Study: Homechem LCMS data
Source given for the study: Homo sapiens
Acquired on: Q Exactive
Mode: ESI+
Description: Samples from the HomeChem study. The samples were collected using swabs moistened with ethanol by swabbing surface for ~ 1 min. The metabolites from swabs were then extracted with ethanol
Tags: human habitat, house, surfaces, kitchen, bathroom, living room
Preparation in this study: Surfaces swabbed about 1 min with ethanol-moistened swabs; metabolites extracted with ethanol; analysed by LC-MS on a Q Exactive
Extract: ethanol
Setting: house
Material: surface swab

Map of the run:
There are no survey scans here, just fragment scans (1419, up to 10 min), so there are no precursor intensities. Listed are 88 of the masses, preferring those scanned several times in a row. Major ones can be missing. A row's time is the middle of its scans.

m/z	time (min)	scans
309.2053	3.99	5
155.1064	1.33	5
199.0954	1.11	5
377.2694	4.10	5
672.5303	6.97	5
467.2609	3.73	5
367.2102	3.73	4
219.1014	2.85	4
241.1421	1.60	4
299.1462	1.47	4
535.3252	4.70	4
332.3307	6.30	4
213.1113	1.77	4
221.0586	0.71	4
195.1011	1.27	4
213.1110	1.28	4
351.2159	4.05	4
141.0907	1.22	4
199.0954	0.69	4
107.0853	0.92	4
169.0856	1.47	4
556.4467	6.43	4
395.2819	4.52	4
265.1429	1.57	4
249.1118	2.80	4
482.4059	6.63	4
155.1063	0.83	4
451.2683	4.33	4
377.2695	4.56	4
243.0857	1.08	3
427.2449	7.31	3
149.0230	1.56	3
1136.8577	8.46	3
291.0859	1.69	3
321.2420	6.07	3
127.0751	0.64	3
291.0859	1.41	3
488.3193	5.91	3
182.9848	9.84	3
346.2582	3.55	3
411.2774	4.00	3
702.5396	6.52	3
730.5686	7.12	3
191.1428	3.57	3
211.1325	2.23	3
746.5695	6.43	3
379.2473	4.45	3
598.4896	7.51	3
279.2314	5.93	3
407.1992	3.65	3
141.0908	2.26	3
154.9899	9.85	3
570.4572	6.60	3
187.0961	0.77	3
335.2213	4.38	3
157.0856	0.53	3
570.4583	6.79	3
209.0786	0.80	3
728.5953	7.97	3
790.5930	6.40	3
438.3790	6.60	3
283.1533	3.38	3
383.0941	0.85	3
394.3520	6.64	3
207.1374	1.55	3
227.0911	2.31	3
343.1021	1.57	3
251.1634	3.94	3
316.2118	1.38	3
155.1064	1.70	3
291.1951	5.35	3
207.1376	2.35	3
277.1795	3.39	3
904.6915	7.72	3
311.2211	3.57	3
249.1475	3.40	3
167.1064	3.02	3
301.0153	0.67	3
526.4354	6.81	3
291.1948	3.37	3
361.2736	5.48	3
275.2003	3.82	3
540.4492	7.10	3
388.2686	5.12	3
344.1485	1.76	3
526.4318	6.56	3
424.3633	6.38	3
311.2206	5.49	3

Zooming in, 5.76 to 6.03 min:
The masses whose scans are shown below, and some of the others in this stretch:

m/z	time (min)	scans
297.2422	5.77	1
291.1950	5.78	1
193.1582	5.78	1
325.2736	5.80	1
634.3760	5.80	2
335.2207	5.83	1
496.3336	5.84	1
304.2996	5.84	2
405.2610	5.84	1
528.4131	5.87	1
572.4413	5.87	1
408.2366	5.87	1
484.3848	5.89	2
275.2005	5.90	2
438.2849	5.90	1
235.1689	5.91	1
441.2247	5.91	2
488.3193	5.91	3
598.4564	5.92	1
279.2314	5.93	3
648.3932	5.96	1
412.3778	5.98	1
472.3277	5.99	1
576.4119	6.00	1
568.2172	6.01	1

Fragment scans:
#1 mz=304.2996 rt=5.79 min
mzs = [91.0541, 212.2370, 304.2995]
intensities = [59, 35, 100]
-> Benzododecinium, CCCCCCCCCCCC[N+](C)(C)Cc1ccccc1 or a close isomer (C21H38N, [M]+). Confidence 0.97.
Peaks: m/z 91.0541 C7H7+; m/z 212.2370 C14H30N+; m/z 304.2995 C21H38N+ (precursor)

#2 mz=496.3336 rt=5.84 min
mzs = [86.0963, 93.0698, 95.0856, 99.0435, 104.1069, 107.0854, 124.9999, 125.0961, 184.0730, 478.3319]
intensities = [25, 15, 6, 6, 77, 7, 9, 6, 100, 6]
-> Low-mass fragments fit 125.0961 C8H13O+, 107.0854 C8H11+, 104.1069 C5H14NO+, 99.0435 C5H7O2+, 95.0856 C7H11+, 93.0698 C7H9+, 86.0963 C5H12N+. Commonly read as 104.1069 (choline), though other structures fit.

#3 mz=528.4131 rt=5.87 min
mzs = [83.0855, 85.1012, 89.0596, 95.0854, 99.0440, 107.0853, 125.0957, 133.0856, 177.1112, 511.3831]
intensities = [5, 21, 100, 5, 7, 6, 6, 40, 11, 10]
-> Low-mass fragments fit 133.0856 C6H13O3+, 125.0957 C8H13O+, 107.0853 C8H11+, 99.0440 C5H7O2+, 89.0596 C4H9O2+, 85.1012 C6H13+, 83.0855 C6H11+. Commonly read as 133.0856 (polyethylene glycol unit), 89.0596 (polyethylene glycol unit), though other structures fit.

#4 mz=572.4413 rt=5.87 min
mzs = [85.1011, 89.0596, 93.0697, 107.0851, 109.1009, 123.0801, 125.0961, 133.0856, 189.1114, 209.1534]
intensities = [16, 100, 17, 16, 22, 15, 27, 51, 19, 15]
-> Low-mass fragments fit 133.0856 C6H13O3+, 125.0961 C8H13O+, 123.0801 C8H11O+, 109.1009 C8H13+, 107.0851 C8H11+, 93.0697 C7H9+, 89.0596 C4H9O2+, 85.1011 C6H13+. Commonly read as 133.0856 (polyethylene glycol unit), 89.0596 (polyethylene glycol unit), though other structures fit.

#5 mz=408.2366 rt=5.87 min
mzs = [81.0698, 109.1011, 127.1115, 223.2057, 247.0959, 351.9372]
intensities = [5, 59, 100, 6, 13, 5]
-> C22H34NO6+; most likely C22H30O6 as [M+NH4]+. No structure assigned. Confidence 0.73.
Peaks: m/z 81.0698 C6H9+; m/z 109.1011 C8H13+; m/z 127.1115 C8H15O+; m/z 223.2057 C15H27O+; m/z 247.0959 C14H15O4+

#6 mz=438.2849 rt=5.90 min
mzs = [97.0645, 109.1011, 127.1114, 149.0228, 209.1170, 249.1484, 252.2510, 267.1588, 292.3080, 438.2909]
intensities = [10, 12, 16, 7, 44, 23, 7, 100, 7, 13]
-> Tentative composition C24H40NO6+. A better scan would help confirm this. Confidence 0.71.
Peaks: m/z 97.0645 C6H9O+; m/z 109.1011 C8H13+; m/z 127.1114 C8H15O+; m/z 149.0228 C8H5O3+; m/z 209.1170 C12H17O3+; m/z 249.1484 C15H21O3+; m/z 267.1588 C15H23O4+

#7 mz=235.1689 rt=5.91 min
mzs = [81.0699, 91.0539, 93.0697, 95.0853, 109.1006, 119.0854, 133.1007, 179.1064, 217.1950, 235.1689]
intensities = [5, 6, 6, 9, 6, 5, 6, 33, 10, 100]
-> Tentatively 3,5-Ditert-butyl-4-hydroxybenzaldehyde, CC(C)(C)c1cc(C=O)cc(C(C)(C)C)c1O (C15H22O2, [M+H]+). Confidence 0.66.
Structure candidates for C15H22O2 [M+H]+, most likely first: 3,5-Ditert-butyl-4-hydroxybenzaldehyde, CC(C)(C)c1cc(C=O)cc(C(C)(C)C)c1O 0.66; 3,5-Di-tert-butylsalicylaldehyde, CC(C)(C)c1cc(C=O)c(O)c(C(C)(C)C)c1 0.07; none of these 0.27
Peaks: m/z 81.0699 C6H9+; m/z 91.0539 C7H7+; m/z 93.0697 C7H9+; m/z 95.0853 C7H11+; m/z 109.1006 C8H13+; m/z 119.0854 C9H11+; m/z 133.1007 C10H13+; m/z 179.1064 C11H15O2+; m/z 235.1689 C15H23O2+ (precursor)

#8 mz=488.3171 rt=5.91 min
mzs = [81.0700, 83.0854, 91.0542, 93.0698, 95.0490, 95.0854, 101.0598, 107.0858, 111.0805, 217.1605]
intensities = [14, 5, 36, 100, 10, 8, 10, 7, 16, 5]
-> Low-mass fragments fit 111.0805 C7H11O+, 107.0858 C8H11+, 101.0598 C5H9O2+, 95.0854 C7H11+, 95.0490 C6H7O+, 93.0698 C7H9+, 91.0542 C7H7+, 83.0854 C6H11+, 81.0700 C6H9+. Commonly read as 91.0542 (benzyl or tropylium), though other structures fit.

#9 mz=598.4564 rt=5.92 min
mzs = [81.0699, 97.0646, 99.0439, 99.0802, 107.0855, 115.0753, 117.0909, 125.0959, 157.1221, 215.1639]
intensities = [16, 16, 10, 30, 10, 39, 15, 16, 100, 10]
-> Low-mass fragments fit 157.1221 C9H17O2+, 125.0959 C8H13O+, 117.0909 C6H13O2+, 115.0753 C6H11O2+, 107.0855 C8H11+, 99.0802 C6H11O+, 99.0439 C5H7O2+, 97.0646 C6H9O+, 81.0699 C6H9+. Tentative formulas, best first: C36H60N3O4+, score 0.43.

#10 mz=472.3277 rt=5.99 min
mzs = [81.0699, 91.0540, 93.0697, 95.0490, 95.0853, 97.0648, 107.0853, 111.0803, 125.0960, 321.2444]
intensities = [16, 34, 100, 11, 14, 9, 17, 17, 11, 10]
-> Tentative composition C25H46NO7+. Confidence 0.62.
Peaks: m/z 81.0699 C6H9+; m/z 91.0540 C7H7+; m/z 93.0697 C7H9+; m/z 95.0490 C6H7O+; m/z 95.0853 C7H11+; m/z 97.0648 C6H9O+; m/z 107.0853 C8H11+; m/z 111.0803 C7H11O+; m/z 125.0960 C8H13O+

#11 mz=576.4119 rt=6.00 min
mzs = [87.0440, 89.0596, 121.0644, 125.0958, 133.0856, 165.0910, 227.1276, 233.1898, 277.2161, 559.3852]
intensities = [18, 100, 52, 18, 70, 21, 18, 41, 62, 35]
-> Tentatively CCCCCCCCc1ccc(OCCOCCOCCOCCOCCOCCOCCOCCO)cc1 or a related isomer (C30H54O9, [M+NH4]+). Confidence 0.52. Class: Benzene and substituted derivatives.
Peaks: m/z 87.0440 C4H7O2+; m/z 89.0596 C4H9O2+; m/z 121.0644 C8H9O+; m/z 125.0958 C8H13O+; m/z 133.0856 C6H13O3+; m/z 165.0910 C10H13O2+; m/z 227.1276 C12H19O4+; m/z 233.1898 C16H25O+; m/z 277.2161 C18H29O2+; m/z 559.3852 C30H55O9+

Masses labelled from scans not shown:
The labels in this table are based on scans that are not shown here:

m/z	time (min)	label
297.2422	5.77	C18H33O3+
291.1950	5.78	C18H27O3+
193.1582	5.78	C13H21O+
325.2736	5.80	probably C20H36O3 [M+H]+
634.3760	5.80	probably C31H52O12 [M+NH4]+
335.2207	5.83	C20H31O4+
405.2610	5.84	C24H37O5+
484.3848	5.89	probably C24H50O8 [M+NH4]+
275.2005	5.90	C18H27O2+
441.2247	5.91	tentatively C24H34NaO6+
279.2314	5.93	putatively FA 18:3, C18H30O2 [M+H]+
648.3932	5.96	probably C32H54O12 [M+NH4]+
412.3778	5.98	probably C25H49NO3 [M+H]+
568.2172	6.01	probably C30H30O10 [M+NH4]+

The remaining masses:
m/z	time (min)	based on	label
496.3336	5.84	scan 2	unknown
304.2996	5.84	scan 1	Benzododecinium or an isomer, C21H38N [M]+, usually a lab contaminant
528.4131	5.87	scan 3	unknown
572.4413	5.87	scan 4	unknown
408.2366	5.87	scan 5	probably C22H30O6 [M+NH4]+
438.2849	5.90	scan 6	tentatively C24H40NO6+
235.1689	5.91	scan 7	tentatively 3,5-Ditert-butyl-4-hydroxybenzaldehyde, C15H22O2 [M+H]+, usually a lab contaminant
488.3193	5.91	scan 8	unknown
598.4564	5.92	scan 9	unknown
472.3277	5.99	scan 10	tentatively C25H46NO7+
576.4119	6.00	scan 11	tentatively CCCCCCCCc1ccc(OCCOCCOCCOCCOCCOCCOCCOCCO)cc1 or an isomer, C30H54O9 [M+NH4]+, usually a lab contaminant